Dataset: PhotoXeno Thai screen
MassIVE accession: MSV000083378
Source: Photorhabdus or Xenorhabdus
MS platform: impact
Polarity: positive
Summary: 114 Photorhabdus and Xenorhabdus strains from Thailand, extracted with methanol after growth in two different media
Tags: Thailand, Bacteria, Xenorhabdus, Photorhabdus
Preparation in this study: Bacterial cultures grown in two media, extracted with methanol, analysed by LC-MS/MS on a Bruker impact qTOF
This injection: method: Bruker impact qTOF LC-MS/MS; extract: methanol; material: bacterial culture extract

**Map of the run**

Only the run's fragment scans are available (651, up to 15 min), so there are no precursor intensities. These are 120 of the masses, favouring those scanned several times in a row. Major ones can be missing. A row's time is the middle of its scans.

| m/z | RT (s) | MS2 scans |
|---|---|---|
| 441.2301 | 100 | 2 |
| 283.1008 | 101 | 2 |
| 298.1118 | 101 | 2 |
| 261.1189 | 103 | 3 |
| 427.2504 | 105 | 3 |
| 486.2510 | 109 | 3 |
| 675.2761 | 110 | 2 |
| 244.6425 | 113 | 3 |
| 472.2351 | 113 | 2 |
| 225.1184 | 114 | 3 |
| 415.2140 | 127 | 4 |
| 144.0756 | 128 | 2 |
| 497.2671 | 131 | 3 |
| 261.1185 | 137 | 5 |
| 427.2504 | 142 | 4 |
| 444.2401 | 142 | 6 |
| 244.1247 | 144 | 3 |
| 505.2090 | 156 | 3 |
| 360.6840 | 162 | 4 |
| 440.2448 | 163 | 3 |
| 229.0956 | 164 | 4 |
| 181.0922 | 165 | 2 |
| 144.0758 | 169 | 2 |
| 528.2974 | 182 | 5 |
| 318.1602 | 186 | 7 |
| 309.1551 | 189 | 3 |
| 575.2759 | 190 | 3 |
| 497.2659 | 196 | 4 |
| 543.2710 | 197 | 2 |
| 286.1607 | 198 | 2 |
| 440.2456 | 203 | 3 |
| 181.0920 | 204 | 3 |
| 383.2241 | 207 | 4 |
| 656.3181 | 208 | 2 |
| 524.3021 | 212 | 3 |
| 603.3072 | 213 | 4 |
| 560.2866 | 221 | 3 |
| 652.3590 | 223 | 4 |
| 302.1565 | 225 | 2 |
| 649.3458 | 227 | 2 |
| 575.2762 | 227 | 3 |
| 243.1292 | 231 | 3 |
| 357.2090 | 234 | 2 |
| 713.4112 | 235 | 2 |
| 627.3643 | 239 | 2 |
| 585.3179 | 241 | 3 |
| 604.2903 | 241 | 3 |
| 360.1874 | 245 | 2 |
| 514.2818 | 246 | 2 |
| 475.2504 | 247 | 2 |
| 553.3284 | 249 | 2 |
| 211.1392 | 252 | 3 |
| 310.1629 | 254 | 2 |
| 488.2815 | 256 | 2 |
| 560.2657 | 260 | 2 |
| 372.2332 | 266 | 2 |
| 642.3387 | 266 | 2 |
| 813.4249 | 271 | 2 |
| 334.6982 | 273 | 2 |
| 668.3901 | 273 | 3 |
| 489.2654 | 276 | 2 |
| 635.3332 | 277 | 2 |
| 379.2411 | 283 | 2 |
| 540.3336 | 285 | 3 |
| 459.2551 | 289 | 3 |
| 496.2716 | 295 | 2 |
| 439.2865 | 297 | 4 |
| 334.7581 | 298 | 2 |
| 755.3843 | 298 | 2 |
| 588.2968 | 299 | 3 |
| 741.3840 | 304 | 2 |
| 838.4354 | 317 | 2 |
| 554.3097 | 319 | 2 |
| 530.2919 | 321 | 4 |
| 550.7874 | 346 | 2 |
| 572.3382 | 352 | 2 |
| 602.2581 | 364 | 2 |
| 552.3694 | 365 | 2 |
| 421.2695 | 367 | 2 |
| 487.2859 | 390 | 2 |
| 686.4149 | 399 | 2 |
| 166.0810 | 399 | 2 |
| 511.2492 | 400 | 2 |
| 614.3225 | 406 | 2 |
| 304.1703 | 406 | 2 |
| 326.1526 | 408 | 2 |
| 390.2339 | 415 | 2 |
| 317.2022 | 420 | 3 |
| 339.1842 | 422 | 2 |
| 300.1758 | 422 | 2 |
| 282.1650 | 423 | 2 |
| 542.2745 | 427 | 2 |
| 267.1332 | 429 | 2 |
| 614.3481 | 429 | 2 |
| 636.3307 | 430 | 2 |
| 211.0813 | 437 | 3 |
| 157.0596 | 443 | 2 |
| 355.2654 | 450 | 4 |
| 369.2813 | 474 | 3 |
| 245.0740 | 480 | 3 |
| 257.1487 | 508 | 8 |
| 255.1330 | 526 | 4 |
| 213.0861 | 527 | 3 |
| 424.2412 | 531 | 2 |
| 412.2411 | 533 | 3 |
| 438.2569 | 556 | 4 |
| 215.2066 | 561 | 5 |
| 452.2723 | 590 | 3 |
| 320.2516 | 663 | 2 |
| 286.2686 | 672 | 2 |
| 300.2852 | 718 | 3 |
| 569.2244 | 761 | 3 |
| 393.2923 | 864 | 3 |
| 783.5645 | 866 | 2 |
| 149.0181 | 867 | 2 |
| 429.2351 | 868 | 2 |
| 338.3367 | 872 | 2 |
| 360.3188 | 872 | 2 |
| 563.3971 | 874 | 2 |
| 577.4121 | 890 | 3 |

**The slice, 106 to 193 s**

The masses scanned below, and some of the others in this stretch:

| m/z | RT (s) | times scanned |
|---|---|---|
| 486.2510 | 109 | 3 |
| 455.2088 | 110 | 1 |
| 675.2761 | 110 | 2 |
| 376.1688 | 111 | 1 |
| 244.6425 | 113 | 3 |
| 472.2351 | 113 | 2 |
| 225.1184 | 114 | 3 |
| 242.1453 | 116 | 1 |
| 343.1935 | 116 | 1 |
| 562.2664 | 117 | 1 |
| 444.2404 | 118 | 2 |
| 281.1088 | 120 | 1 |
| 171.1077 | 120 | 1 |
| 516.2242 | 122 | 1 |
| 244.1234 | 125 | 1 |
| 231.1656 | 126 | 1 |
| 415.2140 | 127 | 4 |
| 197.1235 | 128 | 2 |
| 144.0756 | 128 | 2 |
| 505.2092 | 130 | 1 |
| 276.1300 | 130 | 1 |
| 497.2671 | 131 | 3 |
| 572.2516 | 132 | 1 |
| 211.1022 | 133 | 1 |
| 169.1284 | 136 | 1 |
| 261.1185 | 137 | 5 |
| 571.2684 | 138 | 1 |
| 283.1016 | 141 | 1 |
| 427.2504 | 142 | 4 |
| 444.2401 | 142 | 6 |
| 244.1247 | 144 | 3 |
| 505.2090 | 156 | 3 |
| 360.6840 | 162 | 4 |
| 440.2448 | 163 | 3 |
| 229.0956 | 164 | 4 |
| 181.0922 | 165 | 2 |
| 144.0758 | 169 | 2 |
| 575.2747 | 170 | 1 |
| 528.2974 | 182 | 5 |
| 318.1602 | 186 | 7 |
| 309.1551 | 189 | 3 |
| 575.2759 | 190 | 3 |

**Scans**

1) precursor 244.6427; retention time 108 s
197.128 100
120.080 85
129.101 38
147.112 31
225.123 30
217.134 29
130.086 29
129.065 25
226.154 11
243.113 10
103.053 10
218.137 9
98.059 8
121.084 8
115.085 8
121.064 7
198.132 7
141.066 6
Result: Not annotated.

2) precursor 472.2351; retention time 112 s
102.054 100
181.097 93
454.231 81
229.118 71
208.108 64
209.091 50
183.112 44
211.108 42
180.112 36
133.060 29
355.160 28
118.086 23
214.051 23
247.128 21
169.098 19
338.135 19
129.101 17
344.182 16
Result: Ion formula probably C20H34N5O8+. Confidence 0.72.
Ranked candidates for C20H33N5O8 [M+H]+:
  CC(C)C(NC(=O)C(CCC(=O)O)NC(=O)C1CCCN1C(=O)C(N)CCC(N)=O)C(=O)O (in silico), p=0.13
  CC(C)C(NC(=O)C(CCC(=O)O)NC(=O)C(CCC(N)=O)NC(=O)C1CCCN1)C(=O)O (in silico), p=0.03
  other, p=0.84
Peaks:
  102.054 = C4H8NO2+
  118.086 = C5H12NO2+
  129.101 = C6H13N2O+
  133.060 = C4H9N2O3+
  169.098 = C8H13N2O2+
  180.112 = C9H14N3O+
  181.097 = C9H13N2O2+
  183.112 = C9H15N2O2+
  209.091 = C10H13N2O3+
  247.128 = C10H19N2O5+
  338.135 = C15H20N3O6+
  355.160 = C15H23N4O6+
  454.231 = C20H32N5O7+ loss of H2O

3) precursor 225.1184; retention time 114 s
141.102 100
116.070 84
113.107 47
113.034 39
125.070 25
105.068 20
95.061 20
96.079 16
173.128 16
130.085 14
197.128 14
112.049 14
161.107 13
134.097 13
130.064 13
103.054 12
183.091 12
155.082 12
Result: Small ions: 116.070 C5H10NO2+, 113.107 C6H13N2+, 95.061 C5H7N2+.

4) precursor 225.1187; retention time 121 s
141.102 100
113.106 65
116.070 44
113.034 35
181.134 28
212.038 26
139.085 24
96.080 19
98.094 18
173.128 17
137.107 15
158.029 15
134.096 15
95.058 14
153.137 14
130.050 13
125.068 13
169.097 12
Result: Small ions: 137.107 C8H13N2+, 116.070 C5H10NO2+, 113.106 C6H13N2+, 98.094 C6H12N+.

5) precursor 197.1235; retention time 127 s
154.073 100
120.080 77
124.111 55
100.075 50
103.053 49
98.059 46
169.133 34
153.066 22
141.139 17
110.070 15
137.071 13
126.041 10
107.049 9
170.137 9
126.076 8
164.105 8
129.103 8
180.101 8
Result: No annotation.

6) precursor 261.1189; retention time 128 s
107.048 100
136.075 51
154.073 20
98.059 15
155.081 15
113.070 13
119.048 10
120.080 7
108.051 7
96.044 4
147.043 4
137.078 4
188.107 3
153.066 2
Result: [M+H]+ of C14H16N2O3; probably cyclo(tyrosyl-prolyl), O=C1NC(Cc2ccc(O)cc2)C(=O)N2CCCC12 or a near isomer. Confidence 0.87. Likely class: Carboxylic acids and derivatives.
Peaks:
  96.044 = C5H6NO+
  98.059 = C5H8NO+
  107.048 = C7H7O+
  113.070 = C5H9N2O+
  119.048 = C8H7O+
  136.075 = C8H10NO+
  147.043 = C9H7O2+
  155.081 = C7H11N2O2+

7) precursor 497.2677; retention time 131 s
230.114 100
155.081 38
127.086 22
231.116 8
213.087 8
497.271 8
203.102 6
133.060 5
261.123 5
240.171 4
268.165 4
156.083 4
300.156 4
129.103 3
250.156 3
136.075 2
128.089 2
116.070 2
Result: [M+H]+ of C22H36N6O7; a weak lead is CCC(C)C(NC(=O)C1CCCN1C(=O)CN)C(=O)N1CCCC1C(=O)NC(CC(N)=O)C(=O)O or something close to it. Confidence 0.52. Likely class: Polypeptides.
Peaks:
  127.086 = C6H11N2O+
  133.060 = C4H9N2O3+
  155.081 = C7H11N2O2+
  497.271 = precursor

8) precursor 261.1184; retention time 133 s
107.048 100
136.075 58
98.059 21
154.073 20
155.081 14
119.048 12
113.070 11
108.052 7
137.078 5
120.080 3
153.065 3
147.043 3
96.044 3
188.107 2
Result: [M+H]+ of C14H16N2O3; probably cyclo(tyrosyl-prolyl), O=C1NC(Cc2ccc(O)cc2)C(=O)N2CCCC12 or a near isomer. Confidence 0.87. Likely class: Carboxylic acids and derivatives.
Peaks:
  98.059 = C5H8NO+
  107.048 = C7H7O+
  113.070 = C5H9N2O+
  119.048 = C8H7O+
  136.075 = C8H10NO+
  155.081 = C7H11N2O2+

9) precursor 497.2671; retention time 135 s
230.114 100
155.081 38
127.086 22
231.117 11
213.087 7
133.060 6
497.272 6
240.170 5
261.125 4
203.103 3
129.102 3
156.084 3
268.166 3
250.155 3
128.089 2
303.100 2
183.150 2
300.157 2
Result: [M+H]+ of C22H36N6O7; a weak lead is CCC(C)C(NC(=O)C1CCCN1C(=O)CN)C(=O)N1CCCC1C(=O)NC(CC(N)=O)C(=O)O or something close to it. Confidence 0.52. Likely class: Polypeptides.
Peaks:
  127.086 = C6H11N2O+
  133.060 = C4H9N2O3+
  155.081 = C7H11N2O2+
  240.170 = C12H22N3O2+
  497.272 = precursor

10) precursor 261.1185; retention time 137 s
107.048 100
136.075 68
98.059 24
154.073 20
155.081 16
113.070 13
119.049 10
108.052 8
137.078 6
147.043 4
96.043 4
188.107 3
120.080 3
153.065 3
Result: [M+H]+ of C14H16N2O3; probably cyclo(tyrosyl-prolyl), O=C1NC(Cc2ccc(O)cc2)C(=O)N2CCCC12 or a near isomer. Confidence 0.87. Likely class: Carboxylic acids and derivatives.
Peaks:
  98.059 = C5H8NO+
  107.048 = C7H7O+
  113.070 = C5H9N2O+
  119.049 = C8H7O+
  136.075 = C8H10NO+
  147.043 = C9H7O2+
  155.081 = C7H11N2O2+

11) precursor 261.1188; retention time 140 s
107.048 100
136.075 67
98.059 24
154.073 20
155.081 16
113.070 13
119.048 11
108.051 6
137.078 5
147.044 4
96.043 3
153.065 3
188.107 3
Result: [M+H]+ of C14H16N2O3; probably cyclo(tyrosyl-prolyl), O=C1NC(Cc2ccc(O)cc2)C(=O)N2CCCC12 or a near isomer. Confidence 0.87. Likely class: Carboxylic acids and derivatives.
Peaks:
  98.059 = C5H8NO+
  107.048 = C7H7O+
  113.070 = C5H9N2O+
  119.048 = C8H7O+
  136.075 = C8H10NO+
  147.044 = C9H7O2+
  155.081 = C7H11N2O2+

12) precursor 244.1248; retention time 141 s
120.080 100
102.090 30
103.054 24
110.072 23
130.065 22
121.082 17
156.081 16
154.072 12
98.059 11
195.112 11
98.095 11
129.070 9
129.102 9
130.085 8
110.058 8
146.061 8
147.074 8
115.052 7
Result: Small ions: 147.074 C5H11N2O3+.

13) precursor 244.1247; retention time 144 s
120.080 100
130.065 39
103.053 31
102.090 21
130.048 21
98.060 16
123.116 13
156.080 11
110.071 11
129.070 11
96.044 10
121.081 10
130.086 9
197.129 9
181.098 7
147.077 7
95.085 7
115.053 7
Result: Unknown.

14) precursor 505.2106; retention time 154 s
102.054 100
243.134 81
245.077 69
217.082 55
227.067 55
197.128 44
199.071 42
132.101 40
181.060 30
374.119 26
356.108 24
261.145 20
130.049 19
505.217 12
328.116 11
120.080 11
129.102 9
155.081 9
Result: Ion formula probably C20H33N4O11+. Confidence 0.67.
Peaks:
  102.054 = C4H8NO2+
  129.102 = C6H13N2O+
  130.049 = C5H8NO3+
  132.101 = C6H14NO2+
  155.081 = C7H11N2O2+
  181.060 = C8H9N2O3+
  197.128 = C10H17N2O2+
  199.071 = C8H11N2O4+
  328.116 = C18H18NO5+
  505.217 = precursor

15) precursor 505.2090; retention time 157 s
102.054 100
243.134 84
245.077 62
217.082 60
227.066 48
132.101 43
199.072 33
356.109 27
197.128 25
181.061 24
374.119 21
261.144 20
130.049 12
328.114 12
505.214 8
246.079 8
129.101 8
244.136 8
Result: Ion formula probably C20H33N4O11+. Confidence 0.67.
Peaks:
  102.054 = C4H8NO2+
  129.101 = C6H13N2O+
  130.049 = C5H8NO3+
  132.101 = C6H14NO2+
  181.061 = C8H9N2O3+
  197.128 = C10H17N2O2+
  199.072 = C8H11N2O4+
  217.082 = C8H13N2O5+
  227.066 = C9H11N2O5+
  261.144 = C11H21N2O5+
  505.214 = precursor

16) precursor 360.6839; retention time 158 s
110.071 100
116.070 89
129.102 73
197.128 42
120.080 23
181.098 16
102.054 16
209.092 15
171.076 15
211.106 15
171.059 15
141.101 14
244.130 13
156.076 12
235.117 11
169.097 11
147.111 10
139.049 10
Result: Small ions: 116.070 C5H10NO2+, 102.054 C4H8NO2+.

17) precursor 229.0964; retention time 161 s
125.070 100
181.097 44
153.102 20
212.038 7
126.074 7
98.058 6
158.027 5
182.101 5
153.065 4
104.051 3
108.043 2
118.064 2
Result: [M+H]+ of C10H16N2O2S; a weak lead is cyclo(methionylpropyl), CSCCC1NC(=O)C2CCCN2C1=O or something close to it. Confidence 0.55.
Peaks:
  98.058 = C5H8NO+
  125.070 = C6H9N2O+
  153.102 = C8H13N2O+ loss of C2H4OS
  158.027 = C6H8NO2S+ loss of C4H9N
  181.097 = C9H13N2O2+ loss of CH4S

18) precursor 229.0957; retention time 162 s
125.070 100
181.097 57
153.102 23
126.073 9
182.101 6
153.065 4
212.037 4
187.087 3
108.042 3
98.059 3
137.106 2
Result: The ion is C10H17N2O2S+. Confidence 1.00.
Peaks:
  125.070 = C6H9N2O+
  153.102 = C8H13N2O+ loss of C2H4OS
  181.097 = C9H13N2O2+ loss of CH4S

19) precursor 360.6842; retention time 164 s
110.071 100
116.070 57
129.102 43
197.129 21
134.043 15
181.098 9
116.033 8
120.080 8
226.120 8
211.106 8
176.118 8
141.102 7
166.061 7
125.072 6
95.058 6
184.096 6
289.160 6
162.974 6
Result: Small ions: 125.072 C6H9N2O+, 116.070 C5H10NO2+, 116.033 C4H6NO3+.

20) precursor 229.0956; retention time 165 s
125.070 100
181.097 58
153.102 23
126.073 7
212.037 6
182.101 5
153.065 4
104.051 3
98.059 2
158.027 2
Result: Ranked ion formulas (unconfirmed): C13H13N2O2+ 0.83.

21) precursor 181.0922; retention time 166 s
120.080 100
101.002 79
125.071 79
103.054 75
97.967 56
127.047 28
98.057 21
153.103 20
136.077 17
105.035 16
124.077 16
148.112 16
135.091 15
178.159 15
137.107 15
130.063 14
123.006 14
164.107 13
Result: Unknown.

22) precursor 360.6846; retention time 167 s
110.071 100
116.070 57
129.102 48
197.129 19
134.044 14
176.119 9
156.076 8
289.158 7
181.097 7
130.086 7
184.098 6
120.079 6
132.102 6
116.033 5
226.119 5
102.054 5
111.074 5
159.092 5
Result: Small ions: 116.070 C5H10NO2+, 116.033 C4H6NO3+.

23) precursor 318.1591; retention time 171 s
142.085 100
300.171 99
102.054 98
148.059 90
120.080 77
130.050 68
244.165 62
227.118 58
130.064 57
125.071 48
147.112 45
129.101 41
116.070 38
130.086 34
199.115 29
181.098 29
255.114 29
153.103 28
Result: Small ions: 153.103 C8H13N2O+, 116.070 C5H10NO2+, 102.054 C4H8NO2+.

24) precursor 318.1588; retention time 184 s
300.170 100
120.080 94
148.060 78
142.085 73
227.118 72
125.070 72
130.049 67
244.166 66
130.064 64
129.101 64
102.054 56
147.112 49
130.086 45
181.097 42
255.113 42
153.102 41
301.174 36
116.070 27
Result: Small ions: 116.070 C5H10NO2+, 102.054 C4H8NO2+.

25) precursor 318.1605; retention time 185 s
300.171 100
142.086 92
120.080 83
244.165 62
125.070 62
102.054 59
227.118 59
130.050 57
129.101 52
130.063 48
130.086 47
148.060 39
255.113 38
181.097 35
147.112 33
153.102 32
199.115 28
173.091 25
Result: Ion formula probably C13H24N3O6+. Confidence 0.52.
Peaks:
  102.054 = C4H8NO2+
  125.070 = C6H9N2O+
  129.101 = C6H13N2O+
  130.050 = C5H8NO3+
  130.063 = C9H8N+
  130.086 = C6H12NO2+
  142.086 = C7H12NO2+
  147.112 = C6H15N2O2+
  148.060 = C5H10NO4+
  153.102 = C8H13N2O+
  173.091 = C7H13N2O3+
  181.097 = C9H13N2O2+
  244.165 = C11H22N3O3+ loss of C2H2O3

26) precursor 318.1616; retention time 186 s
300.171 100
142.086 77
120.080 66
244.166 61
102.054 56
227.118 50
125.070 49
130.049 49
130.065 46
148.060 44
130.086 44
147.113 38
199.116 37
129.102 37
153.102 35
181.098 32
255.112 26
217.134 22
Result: Ion formula probably C13H24N3O6+. Confidence 0.52.
Peaks:
  102.054 = C4H8NO2+
  125.070 = C6H9N2O+
  129.102 = C6H13N2O+
  130.049 = C5H8NO3+
  130.065 = C9H8N+
  130.086 = C6H12NO2+
  142.086 = C7H12NO2+
  147.113 = C6H15N2O2+
  148.060 = C5H10NO4+
  153.102 = C8H13N2O+
  181.098 = C9H13N2O2+
  244.166 = C11H22N3O3+ loss of C2H2O3

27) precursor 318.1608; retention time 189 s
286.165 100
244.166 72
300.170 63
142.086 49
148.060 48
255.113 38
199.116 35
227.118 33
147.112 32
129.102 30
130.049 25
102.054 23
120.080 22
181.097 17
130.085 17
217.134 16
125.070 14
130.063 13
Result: Small ions: 102.054 C4H8NO2+.

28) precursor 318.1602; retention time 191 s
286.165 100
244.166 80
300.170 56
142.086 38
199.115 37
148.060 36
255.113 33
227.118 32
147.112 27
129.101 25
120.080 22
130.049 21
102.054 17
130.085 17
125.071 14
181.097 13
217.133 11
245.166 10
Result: Small ions: 102.054 C4H8NO2+.

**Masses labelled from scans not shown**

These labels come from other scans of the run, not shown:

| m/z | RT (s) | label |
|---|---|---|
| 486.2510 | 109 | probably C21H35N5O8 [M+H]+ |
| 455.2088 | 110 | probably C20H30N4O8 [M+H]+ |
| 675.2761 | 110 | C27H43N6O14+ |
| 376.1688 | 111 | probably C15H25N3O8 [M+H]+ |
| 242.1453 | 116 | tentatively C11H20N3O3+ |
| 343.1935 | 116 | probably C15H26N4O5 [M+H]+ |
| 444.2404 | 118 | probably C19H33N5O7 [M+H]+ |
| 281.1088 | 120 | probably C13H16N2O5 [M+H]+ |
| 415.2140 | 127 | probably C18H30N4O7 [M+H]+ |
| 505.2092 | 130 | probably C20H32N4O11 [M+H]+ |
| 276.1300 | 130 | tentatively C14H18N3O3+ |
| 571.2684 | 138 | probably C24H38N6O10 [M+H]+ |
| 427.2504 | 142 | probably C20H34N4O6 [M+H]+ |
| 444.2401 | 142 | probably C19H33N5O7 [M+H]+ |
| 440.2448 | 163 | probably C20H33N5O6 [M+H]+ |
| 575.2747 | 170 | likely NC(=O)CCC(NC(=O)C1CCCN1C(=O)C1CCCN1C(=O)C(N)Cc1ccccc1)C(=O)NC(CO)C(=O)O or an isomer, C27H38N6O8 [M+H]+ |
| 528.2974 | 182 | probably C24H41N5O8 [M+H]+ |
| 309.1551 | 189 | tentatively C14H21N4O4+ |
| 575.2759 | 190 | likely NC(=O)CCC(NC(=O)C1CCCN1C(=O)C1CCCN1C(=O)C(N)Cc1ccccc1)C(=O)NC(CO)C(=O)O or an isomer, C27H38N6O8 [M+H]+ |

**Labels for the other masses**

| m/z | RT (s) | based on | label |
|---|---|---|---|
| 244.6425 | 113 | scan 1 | no label |
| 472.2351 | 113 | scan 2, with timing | probably [M+NH4]+ of the molecule that gives 455.2088 (C20H30N4O8) |
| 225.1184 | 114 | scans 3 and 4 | no label |
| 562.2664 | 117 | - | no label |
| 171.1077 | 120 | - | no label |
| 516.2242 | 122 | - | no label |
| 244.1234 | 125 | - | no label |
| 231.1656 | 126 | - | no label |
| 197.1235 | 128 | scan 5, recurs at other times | no label (perhaps background, or a peak's tail) |
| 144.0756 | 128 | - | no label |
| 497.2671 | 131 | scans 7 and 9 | tentatively CCC(C)C(NC(=O)C1CCCN1C(=O)CN)C(=O)N1CCCC1C(=O)NC(CC(N)=O)C(=O)O or an isomer, C22H36N6O7 [M+H]+ |
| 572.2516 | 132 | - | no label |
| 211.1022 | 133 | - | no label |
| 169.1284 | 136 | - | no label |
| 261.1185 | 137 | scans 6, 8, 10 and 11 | likely cyclo(tyrosyl-prolyl) or an isomer, C14H16N2O3 [M+H]+ |
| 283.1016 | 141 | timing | probably [M+Na]+ of the molecule that gives 261.1185 (likely cyclo(tyrosyl-prolyl) or an isomer) |
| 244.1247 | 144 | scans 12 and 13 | no label |
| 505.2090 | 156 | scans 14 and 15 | tentatively C20H33N4O11+ |
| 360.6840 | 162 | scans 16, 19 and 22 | no label |
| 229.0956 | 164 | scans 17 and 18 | tentatively cyclo(methionylpropyl) or an isomer, C10H16N2O2S [M+H]+ |
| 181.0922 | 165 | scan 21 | no label |
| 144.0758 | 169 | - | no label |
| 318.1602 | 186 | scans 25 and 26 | tentatively C13H24N3O6+ |

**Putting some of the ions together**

- At 110 s, 2 masses probably come from one molecule, C20H30N4O8: 455.2088 [M+H]+ and 472.2351 [M+NH4]+.
- At 137 s, 2 masses probably come from one molecule, likely cyclo(tyrosyl-prolyl) or an isomer (C14H16N2O3): 261.1185 [M+H]+ and 283.1016 [M+Na]+.